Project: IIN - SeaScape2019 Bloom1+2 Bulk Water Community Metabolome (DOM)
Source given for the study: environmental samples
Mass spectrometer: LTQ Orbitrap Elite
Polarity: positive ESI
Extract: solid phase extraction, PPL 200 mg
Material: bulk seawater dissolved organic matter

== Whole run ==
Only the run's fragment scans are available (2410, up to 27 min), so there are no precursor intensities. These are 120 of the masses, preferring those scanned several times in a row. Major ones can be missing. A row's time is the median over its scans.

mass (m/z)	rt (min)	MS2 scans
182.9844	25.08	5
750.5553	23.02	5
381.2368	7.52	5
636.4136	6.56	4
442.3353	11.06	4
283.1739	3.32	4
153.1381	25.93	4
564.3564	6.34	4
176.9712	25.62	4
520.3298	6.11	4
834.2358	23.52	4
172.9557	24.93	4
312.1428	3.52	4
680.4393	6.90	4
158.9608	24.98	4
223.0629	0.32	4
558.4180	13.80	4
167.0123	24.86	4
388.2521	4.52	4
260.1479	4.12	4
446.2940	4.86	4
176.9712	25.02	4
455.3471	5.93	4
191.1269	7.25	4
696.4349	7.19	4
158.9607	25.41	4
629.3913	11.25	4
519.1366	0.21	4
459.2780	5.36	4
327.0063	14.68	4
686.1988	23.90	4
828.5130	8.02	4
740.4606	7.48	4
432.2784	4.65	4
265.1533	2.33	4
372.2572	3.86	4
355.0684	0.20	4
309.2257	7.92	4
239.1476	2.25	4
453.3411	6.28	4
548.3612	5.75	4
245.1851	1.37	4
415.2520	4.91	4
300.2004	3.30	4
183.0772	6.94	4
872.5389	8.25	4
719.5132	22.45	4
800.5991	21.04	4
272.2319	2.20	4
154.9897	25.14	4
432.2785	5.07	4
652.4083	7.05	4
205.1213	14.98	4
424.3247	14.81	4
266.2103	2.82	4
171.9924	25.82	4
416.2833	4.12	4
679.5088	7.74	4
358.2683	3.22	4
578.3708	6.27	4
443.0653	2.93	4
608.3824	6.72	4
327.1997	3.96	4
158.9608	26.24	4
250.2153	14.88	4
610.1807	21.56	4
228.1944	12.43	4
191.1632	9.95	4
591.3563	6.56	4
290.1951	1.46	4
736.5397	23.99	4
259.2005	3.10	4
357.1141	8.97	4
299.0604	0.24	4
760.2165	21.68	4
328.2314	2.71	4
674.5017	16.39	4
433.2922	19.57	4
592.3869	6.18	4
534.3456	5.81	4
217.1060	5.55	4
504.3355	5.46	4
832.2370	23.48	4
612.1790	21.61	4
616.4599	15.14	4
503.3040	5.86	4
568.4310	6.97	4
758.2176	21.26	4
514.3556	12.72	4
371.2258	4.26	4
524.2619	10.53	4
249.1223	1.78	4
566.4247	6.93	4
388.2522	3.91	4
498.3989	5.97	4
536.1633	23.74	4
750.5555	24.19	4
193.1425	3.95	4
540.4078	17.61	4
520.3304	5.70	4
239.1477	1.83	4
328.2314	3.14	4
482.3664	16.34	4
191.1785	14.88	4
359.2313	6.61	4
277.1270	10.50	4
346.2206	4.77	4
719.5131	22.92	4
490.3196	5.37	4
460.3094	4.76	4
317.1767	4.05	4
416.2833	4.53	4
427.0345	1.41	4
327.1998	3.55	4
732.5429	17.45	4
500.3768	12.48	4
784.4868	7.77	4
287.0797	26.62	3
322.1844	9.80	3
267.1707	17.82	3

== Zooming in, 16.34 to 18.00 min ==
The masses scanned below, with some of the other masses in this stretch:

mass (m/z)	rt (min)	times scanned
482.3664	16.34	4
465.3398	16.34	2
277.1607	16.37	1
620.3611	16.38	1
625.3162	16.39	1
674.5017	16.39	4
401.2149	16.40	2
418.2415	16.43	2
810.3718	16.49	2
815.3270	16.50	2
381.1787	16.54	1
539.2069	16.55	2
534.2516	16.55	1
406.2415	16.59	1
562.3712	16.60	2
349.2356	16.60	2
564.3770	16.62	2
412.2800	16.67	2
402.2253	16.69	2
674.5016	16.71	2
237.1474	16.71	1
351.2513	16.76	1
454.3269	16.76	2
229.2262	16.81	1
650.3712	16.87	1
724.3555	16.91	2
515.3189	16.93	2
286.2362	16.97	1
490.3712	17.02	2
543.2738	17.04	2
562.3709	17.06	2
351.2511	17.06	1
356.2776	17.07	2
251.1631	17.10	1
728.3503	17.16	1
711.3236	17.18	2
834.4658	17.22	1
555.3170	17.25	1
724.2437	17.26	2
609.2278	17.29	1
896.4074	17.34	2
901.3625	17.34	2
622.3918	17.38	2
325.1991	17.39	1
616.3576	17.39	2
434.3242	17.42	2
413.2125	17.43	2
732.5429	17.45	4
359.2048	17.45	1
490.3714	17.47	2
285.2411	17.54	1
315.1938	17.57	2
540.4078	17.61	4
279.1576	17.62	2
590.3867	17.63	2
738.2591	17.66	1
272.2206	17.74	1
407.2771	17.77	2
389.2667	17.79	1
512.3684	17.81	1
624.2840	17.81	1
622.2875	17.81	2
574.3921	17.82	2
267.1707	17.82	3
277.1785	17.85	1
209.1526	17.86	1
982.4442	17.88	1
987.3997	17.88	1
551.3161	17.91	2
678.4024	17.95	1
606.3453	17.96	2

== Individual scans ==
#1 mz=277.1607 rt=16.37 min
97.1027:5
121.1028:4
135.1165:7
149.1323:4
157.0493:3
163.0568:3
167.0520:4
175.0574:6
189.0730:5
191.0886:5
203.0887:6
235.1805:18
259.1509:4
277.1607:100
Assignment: Precursor loses H2O to 259.1509. Small ions: 149.1323 C11H17+, 135.1165 C10H15+. No formula scored well. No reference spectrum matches.

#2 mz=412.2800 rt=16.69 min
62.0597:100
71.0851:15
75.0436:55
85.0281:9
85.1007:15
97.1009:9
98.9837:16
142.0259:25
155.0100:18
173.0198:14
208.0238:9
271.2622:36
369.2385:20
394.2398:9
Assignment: Probably LPE O-14:0, C19H42NO6P, as [M+H]+.
Peaks: 62.0597 C2H8NO+; 71.0851 C5H11+; 75.0436 C3H7O2+; 85.0281 C4H5O2+; 85.1007 C6H13+; 97.1009 C7H13+; 98.9837 H4O4P+; 142.0259 C2H9NO4P+; 155.0100 C3H8O5P+; 173.0198 C3H10O6P+; 271.2622 C17H35O2+; 369.2385 C17H38O6P+

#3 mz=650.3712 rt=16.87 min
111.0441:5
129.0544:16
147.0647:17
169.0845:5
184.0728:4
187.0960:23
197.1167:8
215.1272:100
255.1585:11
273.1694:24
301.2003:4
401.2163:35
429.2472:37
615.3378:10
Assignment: Candidate ion formulas, none certain: C31H56NO13+, score 0.77. Top candidate: [M+NH4]+ of C31H52O13. Assuming C31H56NO13+: assigned ions: 615.3378 C31H51O12+, 429.2472 C22H37O8+, 401.2163 C20H33O8+, 273.1694 C14H25O5+, 255.1585 C14H23O4+, 215.1272 C11H19O4+, 197.1167 C11H17O3+, 187.0960 C9H15O4+, 169.0845 C9H13O3+, 147.0647 C6H11O4+, 129.0544 C6H9O3+, 111.0441 C6H7O2+. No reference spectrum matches.

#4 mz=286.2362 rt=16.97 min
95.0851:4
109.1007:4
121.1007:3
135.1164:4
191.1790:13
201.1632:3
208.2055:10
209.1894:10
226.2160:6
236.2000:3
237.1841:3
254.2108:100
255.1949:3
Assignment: Ion C16H32NO3+, likely [M+H]+ of C16H31NO3; structure open.
Peaks: 95.0851 C7H11+; 191.1790 C14H23+; 208.2055 C14H26N+; 209.1894 C14H25O+; 226.2160 C14H28NO+; 254.2108 C15H28NO2+

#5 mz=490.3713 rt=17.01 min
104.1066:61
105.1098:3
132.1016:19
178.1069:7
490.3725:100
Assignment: Likely LDGCC 16:0, CCCCCCCCCCCCCCCC(=O)OCC(O)COC(OCC[N+](C)(C)C)C(=O)[O-] or a close isomer (C26H51NO7, [M+H]+).
Peaks: 104.1066 C5H14NO+; 132.1016 C6H14NO2+; 178.1069 C7H16NO4+; 490.3725 C26H52NO7+ (precursor)

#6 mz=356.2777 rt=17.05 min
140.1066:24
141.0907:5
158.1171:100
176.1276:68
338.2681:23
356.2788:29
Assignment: Composition C20H38NO4+; not identified further.
Peaks: 140.1066 C8H14NO+; 141.0907 C8H13O2+; 158.1171 C8H16NO2+; 176.1276 C8H18NO3+; 338.2681 C20H36NO3+; 356.2788 C20H38NO4+ (precursor)

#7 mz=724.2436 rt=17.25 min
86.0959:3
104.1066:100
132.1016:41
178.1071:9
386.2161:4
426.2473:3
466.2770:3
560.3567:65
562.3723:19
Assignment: Small ions: 132.1016 C6H14NO2+, 104.1066 C5H14NO+. Often a marker: 104.1066 (choline); isomers are possible. No formula scored well. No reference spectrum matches.

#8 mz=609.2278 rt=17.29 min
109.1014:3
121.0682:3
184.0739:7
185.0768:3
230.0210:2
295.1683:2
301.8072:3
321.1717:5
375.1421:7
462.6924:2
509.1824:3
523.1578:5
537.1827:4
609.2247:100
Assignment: Small ions: 109.1014 C8H13+. No formula scored well. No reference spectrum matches.

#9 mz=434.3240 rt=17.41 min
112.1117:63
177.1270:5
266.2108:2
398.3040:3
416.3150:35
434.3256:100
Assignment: Composition C26H44NO4+; not identified further. Class: Steroids and steroid derivatives.
Peaks: 112.1117 C7H14N+; 177.1270 C12H17O+; 398.3040 C26H40NO2+; 416.3150 C26H42NO3+; 434.3256 C26H44NO4+ (precursor)

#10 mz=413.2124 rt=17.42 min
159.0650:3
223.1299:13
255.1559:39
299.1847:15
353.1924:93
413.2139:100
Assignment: Ion C19H34NaO8+, likely [M+Na]+ of C19H34O8; structure open.
Peaks: 223.1299 C11H20NaO3+; 255.1559 C12H24NaO4+; 299.1847 C16H27O5+; 353.1924 C17H30NaO6+; 413.2139 C19H34NaO8+ (precursor)
Possible structures for C19H34O8 [M+Na]+ (probability): 0.16 COC(CCCCCCCCC(=O)OC(COC(C)=O)COC(C)=O)OC (in silico); 0.03 COC(CCCCCCCCC(=O)OCC(COC(C)=O)OC(C)=O)OC (in silico); 0.81 other

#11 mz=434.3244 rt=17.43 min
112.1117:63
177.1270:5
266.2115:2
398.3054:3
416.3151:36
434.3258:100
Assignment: Composition C26H44NO4+; not identified further. Class: Steroids and steroid derivatives.
Peaks: 112.1117 C7H14N+; 177.1270 C12H17O+; 398.3054 C26H40NO2+; 416.3151 C26H42NO3+; 434.3258 C26H44NO4+ (precursor)

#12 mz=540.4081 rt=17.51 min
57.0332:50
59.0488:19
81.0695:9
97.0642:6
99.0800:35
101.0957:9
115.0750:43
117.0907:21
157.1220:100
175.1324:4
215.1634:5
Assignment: Ion C27H58NO9+, likely [M+NH4]+ of C27H54O9; structure open.
Peaks: 57.0332 C3H5O+; 59.0488 C3H7O+; 81.0695 C6H9+; 97.0642 C6H9O+; 99.0800 C6H11O+; 101.0957 C6H13O+; 115.0750 C6H11O2+; 117.0907 C6H13O2+; 157.1220 C9H17O2+; 215.1634 C12H23O3+
Possible structures for C27H54O9 [M+NH4]+ (probability): 0.19 C=CCOCC(C)OCC(C)OCC(C)OCC(C)OCC(C)OCC(C)OCC(C)OCC(C)O (in silico); 0.03 C=CCOC(C)COC(C)COC(C)COC(C)COC(C)COC(C)COC(C)COC(C)CO (in silico); 0.78 other

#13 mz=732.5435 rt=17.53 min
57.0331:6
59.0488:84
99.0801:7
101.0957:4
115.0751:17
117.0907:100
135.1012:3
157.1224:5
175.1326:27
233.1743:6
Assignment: Best structure, with high confidence: PPG (12), CC(O)COC(C)COC(C)COC(C)COC(C)COC(C)COC(C)COC(C)COC(C)COC(C)COC(C)COC(C)CO (C36H74O13, [M+NH4]+).
Peaks: 57.0331 C3H5O+; 59.0488 C3H7O+; 99.0801 C6H11O+; 101.0957 C6H13O+; 115.0751 C6H11O2+; 117.0907 C6H13O2+; 157.1224 C9H17O2+; 175.1326 C9H19O3+; 233.1743 C12H25O4+
Possible structures for C36H74O13 [M+NH4]+ (probability): 0.94 PPG (12), CC(O)COC(C)COC(C)COC(C)COC(C)COC(C)COC(C)COC(C)COC(C)COC(C)COC(C)COC(C)CO; 0.06 other

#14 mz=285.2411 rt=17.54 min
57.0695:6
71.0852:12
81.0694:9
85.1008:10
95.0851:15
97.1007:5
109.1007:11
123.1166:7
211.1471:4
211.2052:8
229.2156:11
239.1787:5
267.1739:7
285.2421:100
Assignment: Composition C17H33O3+; not identified further.
Peaks: 57.0695 C4H9+; 71.0852 C5H11+; 81.0694 C6H9+; 85.1008 C6H13+; 95.0851 C7H11+; 97.1007 C7H13+; 109.1007 C8H13+; 123.1166 C9H15+; 211.2052 C14H27O+; 229.2156 C14H29O2+; 285.2421 C17H33O3+ (precursor)

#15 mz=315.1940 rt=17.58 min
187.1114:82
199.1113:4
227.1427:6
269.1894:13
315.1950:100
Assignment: [M+H]+, C20H26O3, CC(C)c1ccc2c(c1)C(=O)CC1C(C)(C(=O)O)CCCC21C, 1,4a-dimethyl-9-oxo-7-propan-2-yl-3,4,10,10a-tetrahydro-2H-phenanthrene-1-carboxylic acid [level 2].
Peaks: 187.1114 C13H15O+; 199.1113 C14H15O+; 227.1427 C16H19O+; 269.1894 C19H25O+; 315.1950 C20H27O3+ (precursor)

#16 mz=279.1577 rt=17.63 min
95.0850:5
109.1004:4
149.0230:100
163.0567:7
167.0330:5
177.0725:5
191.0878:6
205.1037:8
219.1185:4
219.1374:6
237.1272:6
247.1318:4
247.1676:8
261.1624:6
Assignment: Ion C16H23O4+, likely [M+H]+ of C16H22O4; structure open.
Peaks: 95.0850 C7H11+; 109.1004 C8H13+; 149.0230 C8H5O3+; 167.0330 C8H7O4+; 219.1374 C14H19O2+; 247.1318 C15H19O3+
Possible structures for C16H22O4 [M+H]+ (probability): 0.35 Dibutyl phthalate, CCCCOC(=O)c1ccccc1C(=O)OCCCC; 0.12 Octyl hydrogen phthalate, CCCCCCCCOC(=O)c1ccccc1C(=O)O; 0.07 Diisobutyl phthalate, CC(C)COC(=O)c1ccccc1C(=O)OCC(C)C; 0.05 Butyl isobutyl phthalate, CCCCOC(=O)c1ccccc1C(=O)OCC(C)C; 0.41 other

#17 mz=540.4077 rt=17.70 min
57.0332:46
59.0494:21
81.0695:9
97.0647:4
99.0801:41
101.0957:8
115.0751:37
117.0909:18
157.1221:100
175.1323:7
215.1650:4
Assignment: Ion C27H58NO9+, likely [M+NH4]+ of C27H54O9; structure open.
Peaks: 57.0332 C3H5O+; 59.0494 C3H7O+; 81.0695 C6H9+; 99.0801 C6H11O+; 101.0957 C6H13O+; 115.0751 C6H11O2+; 117.0909 C6H13O2+; 157.1221 C9H17O2+; 175.1323 C9H19O3+
Possible structures for C27H54O9 [M+NH4]+ (probability): 0.19 C=CCOCC(C)OCC(C)OCC(C)OCC(C)OCC(C)OCC(C)OCC(C)OCC(C)O (in silico); 0.03 C=CCOC(C)COC(C)COC(C)COC(C)COC(C)COC(C)COC(C)COC(C)CO (in silico); 0.78 other

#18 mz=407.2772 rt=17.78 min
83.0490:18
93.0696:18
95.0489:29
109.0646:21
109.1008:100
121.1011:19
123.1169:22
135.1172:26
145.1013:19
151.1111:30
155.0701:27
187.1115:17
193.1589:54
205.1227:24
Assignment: Composition C24H39O5+; not identified further.
Peaks: 83.0490 C5H7O+; 93.0696 C7H9+; 95.0489 C6H7O+; 109.0646 C7H9O+; 109.1008 C8H13+; 121.1011 C9H13+; 123.1169 C9H15+; 135.1172 C10H15+; 145.1013 C11H13+; 151.1111 C10H15O+; 155.0701 C8H11O3+; 187.1115 C13H15O+; 193.1589 C13H21O+

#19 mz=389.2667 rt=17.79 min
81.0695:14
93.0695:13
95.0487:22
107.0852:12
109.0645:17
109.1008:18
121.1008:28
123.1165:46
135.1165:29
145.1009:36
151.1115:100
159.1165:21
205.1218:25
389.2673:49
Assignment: Composition C24H37O4+; not identified further.
Peaks: 81.0695 C6H9+; 93.0695 C7H9+; 95.0487 C6H7O+; 107.0852 C8H11+; 109.0645 C7H9O+; 109.1008 C8H13+; 121.1008 C9H13+; 123.1165 C9H15+; 135.1165 C10H15+; 145.1009 C11H13+; 151.1115 C10H15O+; 159.1165 C12H15+; 205.1218 C13H17O2+; 389.2673 C24H37O4+ (precursor)

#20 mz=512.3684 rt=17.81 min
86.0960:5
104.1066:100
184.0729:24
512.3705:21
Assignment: Composition C25H55NO7P+; not identified further. Class: Glycerophospholipids.
Peaks: 86.0960 C5H12N+; 104.1066 C5H14NO+; 184.0729 C5H15NO4P+; 512.3705 C25H55NO7P+ (precursor)

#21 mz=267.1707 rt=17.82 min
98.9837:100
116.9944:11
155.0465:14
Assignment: Best structure, with high confidence: Tributyl phosphate, CCCCOP(=O)(OCCCC)OCCCC (C12H27O4P, [M+H]+). Class: Organic phosphoric acids and derivatives.
Peaks: 98.9837 H4O4P+; 155.0465 C4H12O4P+
Possible structures for C12H27O4P [M+H]+ (probability): 0.90 Tributyl phosphate, CCCCOP(=O)(OCCCC)OCCCC; 0.10 other

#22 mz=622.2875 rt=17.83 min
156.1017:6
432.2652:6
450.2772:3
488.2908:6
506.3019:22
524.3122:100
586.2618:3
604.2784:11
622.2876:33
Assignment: Formula only (level 4): C36H42F2NO4P, [M+H]+.
Peaks: 524.3122 C36H40F2N+; 604.2784 C36H41F2NO3P+; 622.2876 C36H43F2NO4P+ (precursor)

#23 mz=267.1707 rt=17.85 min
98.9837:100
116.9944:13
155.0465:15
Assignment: Best structure, with high confidence: Tributyl phosphate, CCCCOP(=O)(OCCCC)OCCCC (C12H27O4P, [M+H]+).
Peaks: 98.9837 H4O4P+; 155.0465 C4H12O4P+
Possible structures for C12H27O4P [M+H]+ (probability): 0.90 Tributyl phosphate, CCCCOP(=O)(OCCCC)OCCCC; 0.10 other

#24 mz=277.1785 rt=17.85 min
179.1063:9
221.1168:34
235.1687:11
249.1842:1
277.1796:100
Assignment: Composition C17H25O3+; not identified further.
Peaks: 179.1063 C11H15O2+; 221.1168 C13H17O3+; 235.1687 C15H23O2+; 277.1796 C17H25O3+ (precursor)

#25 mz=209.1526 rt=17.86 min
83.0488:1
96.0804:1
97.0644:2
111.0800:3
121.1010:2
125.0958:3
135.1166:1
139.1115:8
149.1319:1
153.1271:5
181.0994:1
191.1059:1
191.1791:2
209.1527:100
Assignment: Composition C13H21O2+; not identified further.
Peaks: 83.0488 C5H7O+; 97.0644 C6H9O+; 111.0800 C7H11O+; 121.1010 C9H13+; 125.0958 C8H13O+; 135.1166 C10H15+; 139.1115 C9H15O+; 149.1319 C11H17+; 153.1271 C10H17O+; 209.1527 C13H21O2+ (precursor)

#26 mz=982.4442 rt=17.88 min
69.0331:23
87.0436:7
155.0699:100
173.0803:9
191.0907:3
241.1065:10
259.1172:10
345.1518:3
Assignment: Ion C44H72NO23+, likely [M+NH4]+ of C44H68O23; structure open.
Peaks: 69.0331 C4H5O+; 87.0436 C4H7O2+; 155.0699 C8H11O3+; 173.0803 C8H13O4+; 241.1065 C12H17O5+; 259.1172 C12H19O6+
Possible structures for C44H68O23 [M+NH4]+ (probability): 0.19 CC(O)CC(=O)OC(C)CC(=O)OC(C)CC(=O)OC(C)CC(=O)OC(C)CC(=O)OC(C)CC(=O)OC(C)CC(=O)OC(C)CC(=O)OC(C)CC(=O)OC(C)CC(=O)OC(C)CC(=O)O (in silico); 0.81 other

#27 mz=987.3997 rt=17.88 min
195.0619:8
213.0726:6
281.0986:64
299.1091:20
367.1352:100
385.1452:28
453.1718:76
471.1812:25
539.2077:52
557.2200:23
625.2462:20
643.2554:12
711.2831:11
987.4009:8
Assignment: Elutes with scan 26, and the two masses fit one molecule, C44H68O23, as [M+NH4]+ there and [M+Na]+ here. The ion is then C44H68NaO23+.
Peaks: 195.0619 C8H12NaO4+; 213.0726 C8H14NaO5+; 281.0986 C12H18NaO6+; 299.1091 C12H20NaO7+; 367.1352 C16H24NaO8+; 385.1452 C16H26NaO9+; 453.1718 C20H30NaO10+; 471.1812 C20H32NaO11+; 987.4009 C44H68NaO23+ (precursor)
Possible structures for C44H68O23 [M+Na]+ (probability): 0.22 CC(O)CC(=O)OC(C)CC(=O)OC(C)CC(=O)OC(C)CC(=O)OC(C)CC(=O)OC(C)CC(=O)OC(C)CC(=O)OC(C)CC(=O)OC(C)CC(=O)OC(C)CC(=O)OC(C)CC(=O)O (in silico); 0.78 other

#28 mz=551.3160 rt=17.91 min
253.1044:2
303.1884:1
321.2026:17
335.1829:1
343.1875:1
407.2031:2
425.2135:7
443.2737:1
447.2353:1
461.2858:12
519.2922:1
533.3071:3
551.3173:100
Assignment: Ion C28H48NaO9+, likely [M+Na]+ of C28H48O9; structure open.
Peaks: 253.1044 C11H18NaO5+; 321.2026 C17H30NaO4+; 335.1829 C17H28NaO5+; 407.2031 C20H32NaO7+; 425.2135 C20H34NaO8+; 461.2858 C25H42NaO6+; 519.2922 C27H44NaO8+; 533.3071 C28H46NaO8+; 551.3173 C28H48NaO9+ (precursor)

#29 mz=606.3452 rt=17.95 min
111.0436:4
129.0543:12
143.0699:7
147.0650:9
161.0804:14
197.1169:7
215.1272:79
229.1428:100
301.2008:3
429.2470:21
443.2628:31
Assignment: Ion C29H52NO12+, likely [M+NH4]+ of C29H48O12; structure open.
Peaks: 129.0543 C6H9O3+; 143.0699 C7H11O3+; 147.0650 C6H11O4+; 161.0804 C7H13O4+; 197.1169 C11H17O3+; 215.1272 C11H19O4+; 229.1428 C12H21O4+; 429.2470 C22H37O8+; 443.2628 C23H39O8+

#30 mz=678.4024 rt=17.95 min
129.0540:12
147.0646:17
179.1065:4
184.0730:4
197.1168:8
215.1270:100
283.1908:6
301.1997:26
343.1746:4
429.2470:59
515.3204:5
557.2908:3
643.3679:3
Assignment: Ion C33H60NO13+, likely [M+NH4]+ of C33H56O13; structure open. Class: Carboxylic acids and derivatives.
Peaks: 129.0540 C6H9O3+; 147.0646 C6H11O4+; 179.1065 C11H15O2+; 197.1168 C11H17O3+; 215.1270 C11H19O4+; 301.1997 C16H29O5+; 429.2470 C22H37O8+; 515.3204 C27H47O9+

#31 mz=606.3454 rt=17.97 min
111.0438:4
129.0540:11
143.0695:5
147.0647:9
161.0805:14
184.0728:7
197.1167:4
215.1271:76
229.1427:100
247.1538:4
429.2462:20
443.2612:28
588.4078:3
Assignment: Ion C29H52NO12+, likely [M+NH4]+ of C29H48O12; structure open. Class: Carboxylic acids and derivatives.
Peaks: 129.0540 C6H9O3+; 143.0695 C7H11O3+; 147.0647 C6H11O4+; 161.0805 C7H13O4+; 197.1167 C11H17O3+; 215.1271 C11H19O4+; 229.1427 C12H21O4+; 247.1538 C12H23O5+; 429.2462 C22H37O8+; 443.2612 C23H39O8+

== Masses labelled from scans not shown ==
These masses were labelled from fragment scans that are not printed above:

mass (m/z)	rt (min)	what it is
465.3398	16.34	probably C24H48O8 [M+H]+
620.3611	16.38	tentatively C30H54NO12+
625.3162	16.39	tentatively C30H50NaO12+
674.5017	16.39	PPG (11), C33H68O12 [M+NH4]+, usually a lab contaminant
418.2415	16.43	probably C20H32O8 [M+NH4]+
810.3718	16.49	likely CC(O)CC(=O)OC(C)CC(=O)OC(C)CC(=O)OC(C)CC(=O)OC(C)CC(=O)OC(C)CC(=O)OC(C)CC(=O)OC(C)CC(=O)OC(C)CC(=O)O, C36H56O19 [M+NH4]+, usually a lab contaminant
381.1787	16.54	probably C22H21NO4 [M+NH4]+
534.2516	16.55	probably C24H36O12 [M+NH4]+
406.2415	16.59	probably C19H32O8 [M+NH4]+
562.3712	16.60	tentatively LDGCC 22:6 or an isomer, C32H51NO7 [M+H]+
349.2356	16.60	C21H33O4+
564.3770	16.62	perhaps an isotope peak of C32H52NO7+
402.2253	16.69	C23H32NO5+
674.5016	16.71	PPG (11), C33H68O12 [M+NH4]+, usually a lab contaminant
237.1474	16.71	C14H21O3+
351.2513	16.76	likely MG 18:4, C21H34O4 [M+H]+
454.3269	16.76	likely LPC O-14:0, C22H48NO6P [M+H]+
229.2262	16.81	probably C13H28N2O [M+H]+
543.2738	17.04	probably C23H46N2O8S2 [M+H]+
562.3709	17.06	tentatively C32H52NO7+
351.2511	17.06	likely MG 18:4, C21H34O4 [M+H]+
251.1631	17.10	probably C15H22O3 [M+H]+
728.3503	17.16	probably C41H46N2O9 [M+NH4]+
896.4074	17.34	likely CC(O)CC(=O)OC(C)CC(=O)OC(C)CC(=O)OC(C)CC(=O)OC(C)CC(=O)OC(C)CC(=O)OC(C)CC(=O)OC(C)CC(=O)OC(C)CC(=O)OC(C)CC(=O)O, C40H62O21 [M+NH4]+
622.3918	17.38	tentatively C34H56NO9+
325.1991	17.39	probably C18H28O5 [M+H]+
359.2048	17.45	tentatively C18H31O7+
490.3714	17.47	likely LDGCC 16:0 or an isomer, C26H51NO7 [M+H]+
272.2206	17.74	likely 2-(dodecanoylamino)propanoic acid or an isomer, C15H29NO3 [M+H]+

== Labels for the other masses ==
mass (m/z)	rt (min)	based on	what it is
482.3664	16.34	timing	probably [M+NH4]+ of the molecule that gives 465.3398 (C24H48O8)
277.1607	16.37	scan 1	unlabelled
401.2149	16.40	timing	probably [M+H]+ of the molecule that gives 418.2415 (C20H32O8)
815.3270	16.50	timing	probably [M+Na]+ of the molecule that gives 810.3718 (C36H56O19), usually a lab contaminant
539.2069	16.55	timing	probably [M+Na]+ of the molecule that gives 534.2516 (C24H36O12)
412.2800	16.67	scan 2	likely LPE O-14:0, C19H42NO6P [M+H]+
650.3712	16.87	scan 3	unlabelled
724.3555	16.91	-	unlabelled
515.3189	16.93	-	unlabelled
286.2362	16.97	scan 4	probably C16H31NO3 [M+H]+
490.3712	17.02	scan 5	likely LDGCC 16:0 or an isomer, C26H51NO7 [M+H]+
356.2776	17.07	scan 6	C20H38NO4+
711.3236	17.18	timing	probably [M+H]+ of the molecule that gives 728.3503 (C41H46N2O9)
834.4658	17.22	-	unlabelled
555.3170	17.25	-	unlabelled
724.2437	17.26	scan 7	unlabelled
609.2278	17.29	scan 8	unlabelled
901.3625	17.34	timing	probably [M+Na]+ of the molecule that gives 896.4074 (C40H62O21)
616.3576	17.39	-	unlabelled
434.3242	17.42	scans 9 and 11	C26H44NO4+
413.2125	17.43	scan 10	probably C19H34O8 [M+Na]+
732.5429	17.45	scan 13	PPG (12), C36H74O13 [M+NH4]+, usually a lab contaminant
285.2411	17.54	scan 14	C17H33O3+
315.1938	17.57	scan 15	putatively 1,4a-dimethyl-9-oxo-7-propan-2-yl-3,4,10,10a-tetrahydro-2H-phenanthrene-1-carboxylic acid, C20H26O3 [M+H]+
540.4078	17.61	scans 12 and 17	probably C27H54O9 [M+NH4]+
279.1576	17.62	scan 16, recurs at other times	probably C16H22O4 [M+H]+ (perhaps background, or a peak's tail)
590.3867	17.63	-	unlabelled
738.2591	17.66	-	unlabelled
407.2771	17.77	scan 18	C24H39O5+
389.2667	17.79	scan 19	C24H37O4+
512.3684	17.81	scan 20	C25H55NO7P+
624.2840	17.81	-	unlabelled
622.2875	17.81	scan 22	probably C36H42F2NO4P [M+H]+
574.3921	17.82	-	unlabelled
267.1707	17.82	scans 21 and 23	Tributyl phosphate, C12H27O4P [M+H]+, usually a lab contaminant
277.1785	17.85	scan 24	C17H25O3+
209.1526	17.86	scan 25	C13H21O2+
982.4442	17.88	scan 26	probably C44H68O23 [M+NH4]+
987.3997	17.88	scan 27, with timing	probably [M+Na]+ of the molecule that gives 982.4442 (C44H68O23)
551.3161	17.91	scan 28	probably C28H48O9 [M+Na]+
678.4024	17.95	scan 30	probably C33H56O13 [M+NH4]+
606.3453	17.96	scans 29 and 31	probably C29H48O12 [M+NH4]+

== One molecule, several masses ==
- At 16.34 min, 2 masses probably come from one molecule, C24H48O8: 465.3398 [M+H]+ and 482.3664 [M+NH4]+.
- At 16.43 min, 2 masses probably come from one molecule, C20H32O8: 418.2415 [M+NH4]+ and 401.2149 [M+H]+.
- At 16.49 min, 2 masses probably come from one molecule, likely CC(O)CC(=O)OC(C)CC(=O)OC(C)CC(=O)OC(C)CC(=O)OC(C)CC(=O)OC(C)CC(=O)OC(C)CC(=O)OC(C)CC(=O)OC(C)CC(=O)O (C36H56O19), usually a lab contaminant: 810.3718 [M+NH4]+ and 815.3270 [M+Na]+.
- At 16.55 min, 2 masses probably come from one molecule, C24H36O12: 534.2516 [M+NH4]+ and 539.2069 [M+Na]+.
- At 17.16 min, 2 masses probably come from one molecule, C41H46N2O9: 728.3503 [M+NH4]+ and 711.3236 [M+H]+.
- At 17.34 min, 2 masses probably come from one molecule, likely CC(O)CC(=O)OC(C)CC(=O)OC(C)CC(=O)OC(C)CC(=O)OC(C)CC(=O)OC(C)CC(=O)OC(C)CC(=O)OC(C)CC(=O)OC(C)CC(=O)OC(C)CC(=O)O (C40H62O21): 896.4074 [M+NH4]+ and 901.3625 [M+Na]+.
- At 17.88 min, 2 masses probably come from one molecule, C44H68O23: 982.4442 [M+NH4]+ and 987.3997 [M+Na]+.